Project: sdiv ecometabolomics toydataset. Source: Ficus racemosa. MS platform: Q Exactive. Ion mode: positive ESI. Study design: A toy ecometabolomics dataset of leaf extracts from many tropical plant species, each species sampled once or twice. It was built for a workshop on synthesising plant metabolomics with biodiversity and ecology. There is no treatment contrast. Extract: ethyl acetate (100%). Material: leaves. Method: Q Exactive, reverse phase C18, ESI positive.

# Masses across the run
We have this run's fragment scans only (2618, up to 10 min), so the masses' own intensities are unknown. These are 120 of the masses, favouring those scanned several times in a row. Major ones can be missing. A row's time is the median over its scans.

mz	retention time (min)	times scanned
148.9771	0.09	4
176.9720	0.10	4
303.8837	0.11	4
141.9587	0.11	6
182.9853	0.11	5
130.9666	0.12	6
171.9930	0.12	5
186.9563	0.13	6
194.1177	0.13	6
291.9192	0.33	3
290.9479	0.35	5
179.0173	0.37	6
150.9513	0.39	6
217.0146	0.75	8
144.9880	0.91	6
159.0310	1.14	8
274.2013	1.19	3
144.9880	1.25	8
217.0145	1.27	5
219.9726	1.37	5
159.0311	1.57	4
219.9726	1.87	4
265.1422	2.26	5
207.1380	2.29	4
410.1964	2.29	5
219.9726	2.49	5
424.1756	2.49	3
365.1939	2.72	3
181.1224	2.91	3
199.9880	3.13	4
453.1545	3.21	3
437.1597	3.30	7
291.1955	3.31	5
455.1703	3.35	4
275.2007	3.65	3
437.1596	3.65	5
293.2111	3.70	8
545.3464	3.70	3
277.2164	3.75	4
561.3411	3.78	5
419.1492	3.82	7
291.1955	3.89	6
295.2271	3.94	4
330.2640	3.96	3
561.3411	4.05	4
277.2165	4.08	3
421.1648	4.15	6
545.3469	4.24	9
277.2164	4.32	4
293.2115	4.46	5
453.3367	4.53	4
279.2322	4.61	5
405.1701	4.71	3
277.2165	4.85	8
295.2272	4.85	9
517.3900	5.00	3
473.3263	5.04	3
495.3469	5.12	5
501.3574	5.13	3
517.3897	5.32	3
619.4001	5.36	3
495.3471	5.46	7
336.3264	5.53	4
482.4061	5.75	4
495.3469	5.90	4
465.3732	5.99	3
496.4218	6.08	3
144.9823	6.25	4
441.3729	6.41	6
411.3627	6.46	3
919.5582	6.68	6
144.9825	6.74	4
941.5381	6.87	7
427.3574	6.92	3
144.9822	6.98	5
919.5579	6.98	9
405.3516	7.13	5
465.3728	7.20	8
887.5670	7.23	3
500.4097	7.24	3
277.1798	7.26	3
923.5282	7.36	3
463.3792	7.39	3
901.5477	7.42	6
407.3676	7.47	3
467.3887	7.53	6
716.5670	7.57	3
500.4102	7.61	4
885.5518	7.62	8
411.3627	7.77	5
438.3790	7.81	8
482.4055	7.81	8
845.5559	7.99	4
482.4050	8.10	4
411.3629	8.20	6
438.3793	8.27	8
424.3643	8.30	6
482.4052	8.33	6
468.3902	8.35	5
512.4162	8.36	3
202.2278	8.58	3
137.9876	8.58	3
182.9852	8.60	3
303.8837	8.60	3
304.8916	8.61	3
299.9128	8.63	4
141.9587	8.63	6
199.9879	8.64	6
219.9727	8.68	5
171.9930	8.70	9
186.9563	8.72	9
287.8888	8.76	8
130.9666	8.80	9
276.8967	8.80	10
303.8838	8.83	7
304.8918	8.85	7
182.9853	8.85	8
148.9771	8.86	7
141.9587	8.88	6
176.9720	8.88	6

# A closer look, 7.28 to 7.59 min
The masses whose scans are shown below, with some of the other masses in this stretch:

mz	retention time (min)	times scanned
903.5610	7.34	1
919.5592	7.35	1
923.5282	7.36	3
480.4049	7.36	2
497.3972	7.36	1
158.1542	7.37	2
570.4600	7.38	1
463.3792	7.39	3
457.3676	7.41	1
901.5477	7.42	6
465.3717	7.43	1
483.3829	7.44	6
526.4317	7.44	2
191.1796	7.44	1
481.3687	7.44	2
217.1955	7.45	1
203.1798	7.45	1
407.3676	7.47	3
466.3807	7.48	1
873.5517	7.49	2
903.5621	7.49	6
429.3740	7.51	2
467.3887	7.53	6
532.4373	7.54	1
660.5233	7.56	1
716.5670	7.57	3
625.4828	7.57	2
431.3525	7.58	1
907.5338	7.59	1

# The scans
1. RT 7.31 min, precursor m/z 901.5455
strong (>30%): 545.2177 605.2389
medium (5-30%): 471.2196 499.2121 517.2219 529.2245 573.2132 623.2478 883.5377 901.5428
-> Ion C55H73N4O7+, likely [M+H]+ of C55H72N4O7; structure open.

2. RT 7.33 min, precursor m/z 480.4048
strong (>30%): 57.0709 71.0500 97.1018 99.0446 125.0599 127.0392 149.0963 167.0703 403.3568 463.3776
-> Ion C29H54NO4+, likely [M+NH4]+ of C29H50O4; structure open. (p = 0.92).
Chance of each structure for C29H50O4 [M+NH4]+:
- Alpha-Tocospiro A, CC(=O)C1(O)C(C)=C(C)C(=O)C12CCC(C)(CCCC(C)CCCC(C)CCCC(C)C)O2 (0.28)
- CC(=O)C12OC(C)(CCCC(C)CCCC(C)CCCC(C)C)CCC1(O)C(=O)C(C)=C2C (0.05)
- not listed (0.67)
Annotated peaks:
- 167.0703 C9H11O3+
- 149.0963 C10H13O+
- 127.0392 C6H7O3+
- 125.0599 C7H9O2+
- 99.0446 C5H7O2+
- 97.1018 C7H13+
- 71.0500 C4H7O+
- 57.0709 C4H9+

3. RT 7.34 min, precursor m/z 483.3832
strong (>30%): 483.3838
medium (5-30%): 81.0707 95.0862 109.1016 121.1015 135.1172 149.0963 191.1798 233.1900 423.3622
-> The ion is C32H51O3+. (p = 0.95). Class: Prenol lipids. This scan alone may not settle the call.
Annotated peaks:
- 483.3838 C32H51O3+ (precursor)
- 191.1798 C14H23+
- 149.0963 C10H13O+
- 135.1172 C10H15+
- 109.1016 C8H13+
- 95.0862 C7H11+
- 81.0707 C6H9+

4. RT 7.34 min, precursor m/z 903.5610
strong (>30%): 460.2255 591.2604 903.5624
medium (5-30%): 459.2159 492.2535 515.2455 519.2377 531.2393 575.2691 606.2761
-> Tentative composition C55H75N4O7+. This scan alone may not settle the call. (p = 0.77).
Annotated peaks:
- 903.5624 C55H75N4O7+ (precursor)
- 606.2761 C37H38N2O6+•
- 531.2393 C32H35O7+
- 519.2377 C29H33N3O6+•
- 460.2255 C27H30N3O4+
- 459.2159 C24H31N2O7+

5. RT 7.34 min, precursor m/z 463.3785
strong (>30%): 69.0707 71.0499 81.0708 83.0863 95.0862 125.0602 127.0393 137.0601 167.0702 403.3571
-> Elutes with scan 2, and the two masses fit one molecule, C29H50O4, as [M+NH4]+ there and [M+H]+ here. That would make the ion C29H51O4+.
Chance of each structure for C29H50O4 [M+H]+:
- Alpha-Tocospiro A, CC(=O)C1(O)C(C)=C(C)C(=O)C12CCC(C)(CCCC(C)CCCC(C)CCCC(C)C)O2 (0.25)
- CC(=O)C12OC(C)(CCCC(C)CCCC(C)CCCC(C)C)CCC1(O)C(=O)C(C)=C2C (0.18)
- CC1=C(C)C(=O)C2(CCC(C)(O)CCCC(C)CCCC(C)CCCC(C)C)OC2(C)C1=O (0.15)
- not listed (0.42)
Annotated peaks:
- 167.0702 C9H11O3+
- 137.0601 C8H9O2+
- 127.0393 C6H7O3+
- 125.0602 C7H9O2+
- 95.0862 C7H11+
- 83.0863 C6H11+
- 81.0708 C6H9+
- 71.0499 C4H7O+
- 69.0707 C5H9+

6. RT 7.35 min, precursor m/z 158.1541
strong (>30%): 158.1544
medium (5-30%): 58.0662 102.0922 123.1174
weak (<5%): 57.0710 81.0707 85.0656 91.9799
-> Likely 2,2,6,6-Tetramethyl-4-piperidinol, CC1(C)CC(O)CC(C)(C)N1 (C9H19NO, [M+H]+). (p = 0.77).
Chance of each structure for C9H19NO [M+H]+:
- 2,2,6,6-Tetramethyl-4-piperidinol, CC1(C)CC(O)CC(C)(C)N1 (0.77)
- not listed (0.23)
Annotated peaks:
- 158.1544 C9H20NO+ (precursor)
- 123.1174 C9H15+ (H2O + NH3 lost)
- 102.0922 C5H12NO+ (C4H8 lost)
- 85.0656 C5H9O+ (C4H11N lost)
- 81.0707 C6H9+
- 58.0662 C3H8N+ (C6H12O lost)
- 57.0710 C4H9+ (C5H11NO lost)

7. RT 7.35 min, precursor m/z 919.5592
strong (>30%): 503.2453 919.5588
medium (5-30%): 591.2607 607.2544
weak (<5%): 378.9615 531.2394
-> Tentative composition C55H75N4O8+. Another ion of the same compound would help confirm this. (p = 0.64)

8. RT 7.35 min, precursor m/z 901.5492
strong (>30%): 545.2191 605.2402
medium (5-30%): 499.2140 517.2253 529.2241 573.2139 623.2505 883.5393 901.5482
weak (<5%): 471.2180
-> Ion C55H73N4O7+, likely [M+H]+ of C55H72N4O7; structure open. (p = 0.85).
Annotated peaks:
- 901.5482 C55H73N4O7+ (precursor)
- 883.5393 C55H71N4O6+ (H2O lost)
- 605.2402 C35H33N4O6+
- 573.2139 C34H29N4O5+
- 545.2191 C33H29N4O4+
- 471.2180 C30H31O5+

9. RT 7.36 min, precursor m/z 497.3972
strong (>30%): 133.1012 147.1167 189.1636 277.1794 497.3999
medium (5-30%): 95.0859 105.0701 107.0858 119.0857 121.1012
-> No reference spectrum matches. Formula: undetermined. Small ions: 119.0857 C9H11+, 107.0858 C8H11+, 105.0701 C8H9+, 95.0859 C7H11+.

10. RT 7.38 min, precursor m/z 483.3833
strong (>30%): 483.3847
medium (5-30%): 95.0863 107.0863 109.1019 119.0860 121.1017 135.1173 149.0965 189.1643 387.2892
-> Ion C32H51O3+, likely [M+H]+ of C32H50O3; structure open. (p = 0.87). Class: Prenol lipids.
Annotated peaks:
- 483.3847 C32H51O3+ (precursor)
- 189.1643 C14H21+
- 149.0965 C10H13O+
- 135.1173 C10H15+
- 119.0860 C9H11+
- 109.1019 C8H13+
- 107.0863 C8H11+
- 95.0863 C7H11+

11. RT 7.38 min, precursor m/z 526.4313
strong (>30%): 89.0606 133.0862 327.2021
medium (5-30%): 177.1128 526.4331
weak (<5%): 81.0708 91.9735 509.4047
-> Ion C27H60NO8+, likely [M+NH4]+ of C27H56O8; structure open. (p = 0.97). Class: Organooxygen compounds.
Chance of each structure for C27H56O8 [M+NH4]+:
- CCCCCCCCCCCCCOCCOCCOCCOCCOCCOCCOCCO (0.19)
- CCCCCCCCCCCC(C)OCCOCCOCCOCCOCCOCCOCCO (in silico) (0.10)
- not listed (0.71)
Annotated peaks:
- 526.4331 C27H60NO8+ (precursor)
- 327.2021 C14H31O8+ (C13H29N lost)

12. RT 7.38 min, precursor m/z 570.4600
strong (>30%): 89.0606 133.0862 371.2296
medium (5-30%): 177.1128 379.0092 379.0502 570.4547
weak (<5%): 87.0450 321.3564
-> Ion C29H64NO9+, likely [M+NH4]+ of C29H60O9; structure open. (p = 0.94). Class: Organooxygen compounds.
Chance of each structure for C29H60O9 [M+NH4]+:
- CCCCCCCCCCCC(C)OCCOCCOCCOCCOCCOCCOCCOCCO (0.26)
- CCCCCCCCCCCCCOCCOCCOCCOCCOCCOCCOCCOCCO (0.14)
- CCCCCCCCCCC(CC)OCCOCCOCCOCCOCCOCCOCCOCCO (in silico) (0.04)
- CCCCCCC(CCCCCC)OCCOCCOCCOCCOCCOCCOCCOCCO (in silico) (0.03)
- not listed (0.53)
Annotated peaks:
- 570.4547 C29H64NO9+ (precursor)
- 371.2296 C16H35O9+ (C13H29N lost)
- 177.1128 C8H17O4+
- 89.0606 C4H9O2+
- 87.0450 C4H7O2+

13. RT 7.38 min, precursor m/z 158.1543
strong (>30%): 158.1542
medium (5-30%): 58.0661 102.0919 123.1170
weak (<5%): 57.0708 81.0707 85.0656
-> Likely 2,2,6,6-Tetramethyl-4-piperidinol, CC1(C)CC(O)CC(C)(C)N1 (C9H19NO, [M+H]+). (p = 0.77).
Chance of each structure for C9H19NO [M+H]+:
- 2,2,6,6-Tetramethyl-4-piperidinol, CC1(C)CC(O)CC(C)(C)N1 (0.77)
- not listed (0.23)
Annotated peaks:
- 158.1542 C9H20NO+ (precursor)
- 123.1170 C9H15+ (H2O + NH3 lost)
- 102.0919 C5H12NO+ (C4H8 lost)
- 85.0656 C5H9O+ (C4H11N lost)
- 58.0661 C3H8N+ (C6H12O lost)
- 57.0708 C4H9+ (C5H11NO lost)

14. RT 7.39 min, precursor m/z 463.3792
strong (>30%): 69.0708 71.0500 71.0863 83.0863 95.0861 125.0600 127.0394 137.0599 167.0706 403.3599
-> Comes out with scan 2, and together they fit one molecule, C29H50O4, as [M+NH4]+ there and [M+H]+ here. So this ion is probably C29H51O4+.
Chance of each structure for C29H50O4 [M+H]+:
- Alpha-Tocospiro A, CC(=O)C1(O)C(C)=C(C)C(=O)C12CCC(C)(CCCC(C)CCCC(C)CCCC(C)C)O2 (0.25)
- CC(=O)C12OC(C)(CCCC(C)CCCC(C)CCCC(C)C)CCC1(O)C(=O)C(C)=C2C (0.18)
- CC1=C(C)C(=O)C2(CCC(C)(O)CCCC(C)CCCC(C)CCCC(C)C)OC2(C)C1=O (0.15)
- not listed (0.42)
Annotated peaks:
- 403.3599 C27H47O2+ (C2H4O2 lost)
- 167.0706 C9H11O3+
- 137.0599 C8H9O2+
- 127.0394 C6H7O3+
- 125.0600 C7H9O2+
- 95.0861 C7H11+
- 83.0863 C6H11+
- 71.0863 C5H11+
- 71.0500 C4H7O+
- 69.0708 C5H9+

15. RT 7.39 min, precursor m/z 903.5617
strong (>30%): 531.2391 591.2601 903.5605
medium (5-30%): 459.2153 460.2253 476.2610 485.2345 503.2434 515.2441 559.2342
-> Tentative composition C55H75N4O7+. This scan alone may not settle the call. (p = 0.76).
Annotated peaks:
- 903.5605 C55H75N4O7+ (precursor)
- 559.2342 C31H33N3O7+•
- 531.2391 C32H35O7+
- 515.2441 C32H35O6+
- 476.2610 C33H34NO2+
- 460.2253 C27H30N3O4+
- 459.2153 C24H31N2O7+

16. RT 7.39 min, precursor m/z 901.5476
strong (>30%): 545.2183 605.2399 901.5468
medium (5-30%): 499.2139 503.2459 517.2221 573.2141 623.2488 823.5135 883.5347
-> Ion C55H73N4O7+, likely [M+H]+ of C55H72N4O7; structure open.

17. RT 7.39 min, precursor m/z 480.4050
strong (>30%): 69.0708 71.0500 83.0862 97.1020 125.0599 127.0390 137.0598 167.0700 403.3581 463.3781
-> Ion C29H54NO4+, likely [M+NH4]+ of C29H50O4; structure open. (p = 0.93).
Chance of each structure for C29H50O4 [M+NH4]+:
- Alpha-Tocospiro A, CC(=O)C1(O)C(C)=C(C)C(=O)C12CCC(C)(CCCC(C)CCCC(C)CCCC(C)C)O2 (0.28)
- CC(=O)C12OC(C)(CCCC(C)CCCC(C)CCCC(C)C)CCC1(O)C(=O)C(C)=C2C (0.05)
- not listed (0.67)
Annotated peaks:
- 403.3581 C27H47O2+ (C2H7NO2 lost)
- 137.0598 C8H9O2+
- 127.0390 C6H7O3+
- 125.0599 C7H9O2+
- 97.1020 C7H13+
- 83.0862 C6H11+
- 71.0500 C4H7O+
- 69.0708 C5H9+

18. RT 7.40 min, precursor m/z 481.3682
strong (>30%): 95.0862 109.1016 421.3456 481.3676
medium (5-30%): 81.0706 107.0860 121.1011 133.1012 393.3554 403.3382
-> The ion is C32H49O3+. (p = 0.99). Class: Prenol lipids.
Annotated peaks:
- 481.3676 C32H49O3+ (precursor)
- 403.3382 C30H43+ (C2H6O3 lost)
- 109.1016 C8H13+
- 107.0860 C8H11+
- 95.0862 C7H11+
- 81.0706 C6H9+

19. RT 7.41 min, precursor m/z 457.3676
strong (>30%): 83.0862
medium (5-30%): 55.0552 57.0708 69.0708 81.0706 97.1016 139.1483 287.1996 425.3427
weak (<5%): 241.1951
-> Ion C30H49O3+, likely [M+H]+ of C30H48O3; structure open. (p = 0.86).
Chance of each structure for C30H48O3 [M+H]+:
- CCC(C=CC(C)C1CCC2C3CC=C4CC(O)CCC4(C(=O)OC)C3CCC12C)C(C)C (in silico) (0.14)
- not listed (0.86)
Annotated peaks:
- 425.3427 C29H45O2+ (CH4O lost)
- 139.1483 C10H19+
- 97.1016 C7H13+
- 83.0862 C6H11+
- 81.0706 C6H9+
- 69.0708 C5H9+
- 57.0708 C4H9+
- 55.0552 C4H7+

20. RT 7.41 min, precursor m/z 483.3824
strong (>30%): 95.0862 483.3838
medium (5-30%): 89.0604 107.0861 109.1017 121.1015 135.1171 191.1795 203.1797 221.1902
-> Ion C32H51O3+, likely [M+H]+ of C32H50O3; structure open. (p = 0.97). Class: Prenol lipids.
Chance of each structure for C32H50O3 [M+H]+:
- CC(=O)OC1CCC2(C)C(CCC3(C)C2C(=O)C=C2C4C(C)C(C)CCC4(C)CCC23C)C1(C)C (0.04)
- CC(=O)OC1CCC2(C)C(CCC3(C)C2C(=O)C=C2C4CC(C)(C)CCC4(C)CCC23C)C1(C)C (0.04)
- CC(=O)OC1CCC2(C)C3=CC(=O)C4C5CC(C)(C)CCC5(C)CCC4(C)C3(C)CCC2C1(C)C (0.04)
- not listed (0.88)
Annotated peaks:
- 483.3838 C32H51O3+ (precursor)
- 221.1902 C15H25O+
- 203.1797 C15H23+
- 191.1795 C14H23+
- 135.1171 C10H15+
- 109.1017 C8H13+
- 107.0861 C8H11+
- 95.0862 C7H11+

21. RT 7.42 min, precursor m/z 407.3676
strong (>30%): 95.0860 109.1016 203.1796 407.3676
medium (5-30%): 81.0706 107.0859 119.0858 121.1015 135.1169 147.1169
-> The ion is C30H47+. (p = 0.97).
Annotated peaks:
- 407.3676 C30H47+ (precursor)
- 203.1796 C15H23+
- 147.1169 C11H15+
- 135.1169 C10H15+
- 119.0858 C9H11+
- 109.1016 C8H13+
- 107.0859 C8H11+
- 95.0860 C7H11+
- 81.0706 C6H9+

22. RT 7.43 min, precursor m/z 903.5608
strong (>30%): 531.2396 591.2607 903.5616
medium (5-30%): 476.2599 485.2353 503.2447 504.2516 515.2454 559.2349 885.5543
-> Tentative composition C55H75N4O7+. This scan alone may not settle the call. (p = 0.75).
Annotated peaks:
- 903.5616 C55H75N4O7+ (precursor)
- 885.5543 C55H73N4O6+ (H2O lost)
- 591.2607 C35H35N4O5+
- 559.2349 C34H31N4O4+
- 504.2516 C29H34N3O5+
- 476.2599 C33H34NO2+

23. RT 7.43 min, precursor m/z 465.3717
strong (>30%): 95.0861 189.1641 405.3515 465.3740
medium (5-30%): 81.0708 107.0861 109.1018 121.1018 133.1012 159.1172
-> The ion is C32H49O2+. (p = 0.99).
Annotated peaks:
- 465.3740 C32H49O2+ (precursor)
- 189.1641 C14H21+
- 159.1172 C12H15+
- 109.1018 C8H13+
- 107.0861 C8H11+
- 95.0861 C7H11+
- 81.0708 C6H9+

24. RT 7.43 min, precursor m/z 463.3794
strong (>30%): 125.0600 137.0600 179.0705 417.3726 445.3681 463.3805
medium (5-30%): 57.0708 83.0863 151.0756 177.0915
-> Comes out with scan 2, and together they fit one molecule, C29H50O4, as [M+NH4]+ there and [M+H]+ here. That would make the ion C29H51O4+.
Chance of each structure for C29H50O4 [M+H]+:
- Alpha-Tocospiro A, CC(=O)C1(O)C(C)=C(C)C(=O)C12CCC(C)(CCCC(C)CCCC(C)CCCC(C)C)O2 (0.15)
- CC(=O)C12OC(C)(CCCC(C)CCCC(C)CCCC(C)C)CCC1(O)C(=O)C(C)=C2C (0.12)
- CC1=C(CCC(C)(O)CCCC(C)CCCC(C)CCCC(C)C)C(=O)C2(C)OC2(C)C1=O (0.05)
- 6-henicosyl-2,4-dihydroxy-3-methylbenzoic acid, CCCCCCCCCCCCCCCCCCCCCc1cc(O)c(C)c(O)c1C(=O)O (0.05)
- not listed (0.63)
Annotated peaks:
- 463.3805 C29H51O4+ (precursor)
- 445.3681 C29H49O3+ (H2O lost)
- 179.0705 C10H11O3+
- 177.0915 C11H13O2+
- 151.0756 C9H11O2+
- 137.0600 C8H9O2+
- 125.0600 C7H9O2+
- 83.0863 C6H11+
- 57.0708 C4H9+

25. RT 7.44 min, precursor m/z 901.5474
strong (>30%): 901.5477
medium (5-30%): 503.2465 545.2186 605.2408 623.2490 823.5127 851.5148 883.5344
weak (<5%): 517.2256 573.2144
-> Tentative composition C55H73N4O7+. (p = 0.76). Class: Tetrapyrroles and derivatives.
Chance of each structure for C55H72N4O7 [M+H]+:
- C=Cc1c(C)c2cc3nc(c4c5[nH]c(cc6nc(cc1[nH]2)C(C=O)=C6CC)c(C)c5C(=O)C4(O)C(=O)OC)C(CCC(=O)OCC=C(C)CCCC(C)CCCC(C)CCCC(C)C)C3C (0.14)
- C=CC1=C(C)C2=NC1=CC1=NC(=C(CC)C1=CO)C=C1N=C3C(=C1C)C(=O)C(O)(C(=O)OC)C3=C1NC(=C2)C(C)C1CCC(=O)OCC=C(C)CCCC(C)CCCC(C)CCCC(C)C (0.12)
- C=CC1=C(C)C2=NC1=CC1=NC(=C(CC)C1=CO)C=c1[nH]c3c(c1C)C(=O)C(O)(C(=O)OC)C=3C1=NC(=C2)C(C)C1CCC(=O)OCC=C(C)CCCC(C)CCCC(C)CCCC(C)C (0.09)
- not listed (0.65)
Annotated peaks:
- 901.5477 C55H73N4O7+ (precursor)
- 851.5148 C54H67N4O5+
- 605.2408 C35H33N4O6+
- 573.2144 C34H29N4O5+
- 545.2186 C30H31N3O7+•

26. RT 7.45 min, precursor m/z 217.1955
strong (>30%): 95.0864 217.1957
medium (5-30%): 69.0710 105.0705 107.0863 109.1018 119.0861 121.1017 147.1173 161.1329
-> The ion is C16H25+. (p = 1.00).
Annotated peaks:
- 217.1957 C16H25+ (precursor)
- 161.1329 C12H17+ (C4H8 lost)
- 147.1173 C11H15+ (C5H10 lost)
- 119.0861 C9H11+ (C7H14 lost)
- 109.1018 C8H13+ (C8H12 lost)
- 107.0863 C8H11+ (C8H14 lost)
- 105.0705 C8H9+ (C8H16 lost)
- 95.0864 C7H11+ (C9H14 lost)
- 69.0710 C5H9+ (C11H16 lost)

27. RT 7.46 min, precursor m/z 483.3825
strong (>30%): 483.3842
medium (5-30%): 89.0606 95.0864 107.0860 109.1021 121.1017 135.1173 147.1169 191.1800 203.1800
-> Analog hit: 4,5,9,9,13,20,20-heptamethyl-24-oxahexacyclo[17.3.2.0<1,18>.0<4,17>.0<5,14>.0< 8,13>]tetracos-10-yl acetate | CC(=O)OC1CCC2(C)C(CCC3(C)C2CCC2C4C5OCC4(CCC5(C)C)CCC23C)C1(C)C | [M+H]+ | delta -2.0157 | -H2. That gives C32H50O3 ([M+H]+). Treat the relationship as a lead only.
Annotated peaks:
- 483.3842 C32H51O3+ (precursor)
- 203.1800 C15H23+
- 191.1800 C14H23+
- 147.1169 C11H15+
- 135.1173 C10H15+
- 109.1021 C8H13+
- 107.0860 C8H11+
- 95.0864 C7H11+

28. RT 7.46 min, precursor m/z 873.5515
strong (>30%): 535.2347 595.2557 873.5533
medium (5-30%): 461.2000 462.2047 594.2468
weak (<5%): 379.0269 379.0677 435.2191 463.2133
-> Ion C54H73N4O6+, likely [M+H]+ of C54H72N4O6; structure open. (p = 0.82). Class: Tetrapyrroles and derivatives.
Annotated peaks:
- 873.5533 C54H73N4O6+ (precursor)
- 595.2557 C34H35N4O6+
- 535.2347 C32H31N4O4+
- 463.2133 C28H31O6+
- 462.2047 C26H28N3O5+
- 461.2000 C29H25N4O2+

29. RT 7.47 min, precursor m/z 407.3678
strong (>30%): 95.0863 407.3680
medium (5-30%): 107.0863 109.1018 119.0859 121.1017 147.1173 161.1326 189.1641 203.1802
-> The ion is C30H47+. (p = 0.97).
Annotated peaks:
- 407.3680 C30H47+ (precursor)
- 203.1802 C15H23+
- 189.1641 C14H21+
- 161.1326 C12H17+
- 147.1173 C11H15+
- 119.0859 C9H11+
- 109.1018 C8H13+
- 107.0863 C8H11+
- 95.0863 C7H11+

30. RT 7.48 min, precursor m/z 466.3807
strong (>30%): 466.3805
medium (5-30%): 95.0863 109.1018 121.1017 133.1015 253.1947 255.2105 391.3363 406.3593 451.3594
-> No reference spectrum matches. Formula: undetermined. Small ions: 109.1018 C8H13+, 95.0863 C7H11+.

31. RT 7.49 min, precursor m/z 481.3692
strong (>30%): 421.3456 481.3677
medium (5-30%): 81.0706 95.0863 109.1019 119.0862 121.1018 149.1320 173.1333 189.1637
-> The ion is C32H49O3+. (p = 0.99). Class: Prenol lipids.
Annotated peaks:
- 481.3677 C32H49O3+ (precursor)
- 189.1637 C14H21+
- 173.1333 C13H17+
- 119.0862 C9H11+
- 109.1019 C8H13+
- 95.0863 C7H11+
- 81.0706 C6H9+

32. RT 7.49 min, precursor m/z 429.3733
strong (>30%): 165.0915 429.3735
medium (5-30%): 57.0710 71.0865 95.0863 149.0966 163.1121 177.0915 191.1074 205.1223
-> The ion is C29H49O2+. (p = 0.99). Class: Prenol lipids.
Annotated peaks:
- 429.3735 C29H49O2+ (precursor)
- 205.1223 C13H17O2+
- 191.1074 C12H15O2+
- 177.0915 C11H13O2+
- 165.0915 C10H13O2+
- 163.1121 C11H15O+
- 149.0966 C10H13O+
- 95.0863 C7H11+
- 71.0865 C5H11+
- 57.0710 C4H9+

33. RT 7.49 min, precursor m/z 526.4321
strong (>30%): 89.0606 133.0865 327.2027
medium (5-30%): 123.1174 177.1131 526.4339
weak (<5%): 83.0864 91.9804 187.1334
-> Ion C27H60NO8+, likely [M+NH4]+ of C27H56O8; structure open. (p = 0.96). Class: Organooxygen compounds.
Chance of each structure for C27H56O8 [M+NH4]+:
- CCCCCCCCCCCCCOCCOCCOCCOCCOCCOCCOCCO (0.19)
- CCCCCCCCCCCC(C)OCCOCCOCCOCCOCCOCCOCCO (in silico) (0.10)
- not listed (0.71)
Annotated peaks:
- 526.4339 C27H60NO8+ (precursor)
- 327.2027 C14H31O8+ (C13H29N lost)
- 187.1334 C10H19O3+
- 123.1174 C9H15+

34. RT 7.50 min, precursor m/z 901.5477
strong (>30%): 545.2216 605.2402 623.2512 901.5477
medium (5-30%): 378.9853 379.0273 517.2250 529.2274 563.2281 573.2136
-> Tentative composition C55H73N4O7+. (p = 0.64).
Chance of each structure for C55H72N4O7 [M+H]+:
- C=Cc1c(C)c2cc3nc(c4c5[nH]c(cc6nc(cc1[nH]2)C(C=O)=C6CC)c(C)c5C(=O)C4(O)C(=O)OC)C(CCC(=O)OCC=C(C)CCCC(C)CCCC(C)CCCC(C)C)C3C (0.43)
- not listed (0.57)
Annotated peaks:
- 901.5477 C55H73N4O7+ (precursor)
- 623.2512 C35H35N4O7+
- 605.2402 C35H33N4O6+
- 545.2216 C33H29N4O4+

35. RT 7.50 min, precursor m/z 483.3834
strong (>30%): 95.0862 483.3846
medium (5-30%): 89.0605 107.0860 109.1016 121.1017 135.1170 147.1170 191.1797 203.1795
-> Ion C32H51O3+, likely [M+H]+ of C32H50O3; structure open. (p = 0.97). Class: Prenol lipids.
Chance of each structure for C32H50O3 [M+H]+:
- CC(=O)OC1CCC2(C)C(CCC3(C)C2C(=O)C=C2C4C(C)C(C)CCC4(C)CCC23C)C1(C)C (0.04)
- CC(=O)OC1CCC2(C)C(CCC3(C)C2C(=O)C=C2C4CC(C)(C)CCC4(C)CCC23C)C1(C)C (0.04)
- CC(=O)OC1CCC2(C)C3=CC(=O)C4C5CC(C)(C)CCC5(C)CCC4(C)C3(C)CCC2C1(C)C (0.04)
- not listed (0.88)
Annotated peaks:
- 483.3846 C32H51O3+ (precursor)
- 203.1795 C15H23+
- 191.1797 C14H23+
- 147.1170 C11H15+
- 135.1170 C10H15+
- 109.1016 C8H13+
- 107.0860 C8H11+
- 95.0862 C7H11+

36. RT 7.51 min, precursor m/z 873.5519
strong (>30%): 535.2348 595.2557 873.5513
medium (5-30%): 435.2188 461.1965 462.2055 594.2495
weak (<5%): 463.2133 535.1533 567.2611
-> Ion C54H73N4O6+, likely [M+H]+ of C54H72N4O6; structure open. (p = 0.82). Class: Tetrapyrroles and derivatives.
Annotated peaks:
- 873.5513 C54H73N4O6+ (precursor)
- 595.2557 C34H35N4O6+
- 594.2495 C34H34N4O6+•
- 535.2348 C32H31N4O4+

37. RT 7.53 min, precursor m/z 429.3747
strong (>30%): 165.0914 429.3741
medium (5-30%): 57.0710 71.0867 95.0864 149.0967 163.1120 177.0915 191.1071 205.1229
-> The ion is C29H49O2+. (p = 0.99). Class: Prenol lipids.
Chance of each structure:
- Cc1c(C)c2c(c(C)c1O)C=CC(C)(CCCC(C)CCCC(C)CCCC(C)C)O2 as [M+H]+ (0.12)
- Tocopherylquinone, CC1=C(C)C(=O)C(CCC(C)(O)CCCC(C)CCCC(C)CCCC(C)C)=C(C)C1=O as [M+H-H2O]+ (0.09)
- Cc1c(C)c2c(c(C)c1O)CCC(C)(CCCC(C)CCCC(C)CCCC(C)(C)O)O2 as [M+H-H2O]+ (0.04)
- 13-hydroxy-alpha-tocopherol, Cc1c(C)c2c(c(C)c1O)CCC(C)(CCCC(C)CCCC(C)CCCC(C)CO)O2 as [M+H-H2O]+ (0.03)
- not listed (0.72)
Annotated peaks:
- 429.3741 C29H49O2+ (precursor)
- 205.1229 C13H17O2+
- 191.1071 C12H15O2+
- 177.0915 C11H13O2+
- 165.0914 C10H13O2+
- 163.1120 C11H15O+
- 149.0967 C10H13O+
- 95.0864 C7H11+
- 71.0867 C5H11+
- 57.0710 C4H9+

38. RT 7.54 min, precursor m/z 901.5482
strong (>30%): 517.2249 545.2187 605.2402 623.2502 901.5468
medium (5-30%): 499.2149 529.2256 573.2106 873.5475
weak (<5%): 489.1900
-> Tentative composition C55H73N4O7+.

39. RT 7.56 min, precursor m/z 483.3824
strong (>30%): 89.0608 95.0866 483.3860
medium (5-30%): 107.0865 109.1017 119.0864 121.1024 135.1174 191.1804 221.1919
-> Ion C32H51O3+, likely [M+H]+ of C32H50O3; structure open. (p = 0.78). Class: Prenol lipids. This scan alone may not settle the call.
Annotated peaks:
- 483.3860 C32H51O3+ (precursor)
- 221.1919 C15H25O+
- 191.1804 C14H23+
- 135.1174 C10H15+
- 119.0864 C9H11+
- 109.1017 C8H13+
- 107.0865 C8H11+
- 95.0866 C7H11+

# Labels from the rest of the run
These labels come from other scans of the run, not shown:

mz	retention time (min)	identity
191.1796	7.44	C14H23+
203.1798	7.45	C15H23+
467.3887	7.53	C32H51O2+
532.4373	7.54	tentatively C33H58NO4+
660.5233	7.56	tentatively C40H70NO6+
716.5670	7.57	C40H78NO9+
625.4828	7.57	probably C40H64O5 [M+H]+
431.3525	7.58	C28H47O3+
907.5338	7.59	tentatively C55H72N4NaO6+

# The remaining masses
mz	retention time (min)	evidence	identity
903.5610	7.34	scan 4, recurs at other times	tentatively C55H75N4O7+ (perhaps background, or a peak's tail)
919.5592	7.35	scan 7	tentatively C55H75N4O8+
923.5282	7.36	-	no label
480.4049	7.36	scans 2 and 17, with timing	probably [M+NH4]+ of the molecule that gives 463.3792 (C29H50O4)
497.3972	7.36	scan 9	no label
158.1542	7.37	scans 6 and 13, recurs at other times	likely 2,2,6,6-Tetramethyl-4-piperidinol, C9H19NO [M+H]+, usually a lab contaminant (perhaps background, or a peak's tail)
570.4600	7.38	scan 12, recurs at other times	probably C29H60O9 [M+NH4]+ (perhaps background, or a peak's tail)
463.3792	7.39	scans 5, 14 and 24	probably C29H50O4 [M+H]+
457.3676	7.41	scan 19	probably C30H48O3 [M+H]+
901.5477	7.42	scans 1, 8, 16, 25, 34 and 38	probably C55H72N4O7 [M+H]+
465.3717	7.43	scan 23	C32H49O2+
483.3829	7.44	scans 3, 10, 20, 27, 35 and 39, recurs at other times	probably C32H50O3 [M+H]+ (perhaps background, or a peak's tail)
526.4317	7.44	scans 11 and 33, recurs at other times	probably C27H56O8 [M+NH4]+ (perhaps background, or a peak's tail)
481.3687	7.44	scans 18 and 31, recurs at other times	C32H49O3+ (perhaps background, or a peak's tail)
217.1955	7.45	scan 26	C16H25+
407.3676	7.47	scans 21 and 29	C30H47+
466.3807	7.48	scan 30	no label
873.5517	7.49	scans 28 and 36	probably C54H72N4O6 [M+H]+
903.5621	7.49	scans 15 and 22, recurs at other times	tentatively C55H75N4O7+ (perhaps background, or a peak's tail)
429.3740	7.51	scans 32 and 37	C29H49O2+

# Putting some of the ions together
- At 7.39 min, 2 masses probably come from one molecule, C29H50O4: 463.3792 [M+H]+ and 480.4049 [M+NH4]+.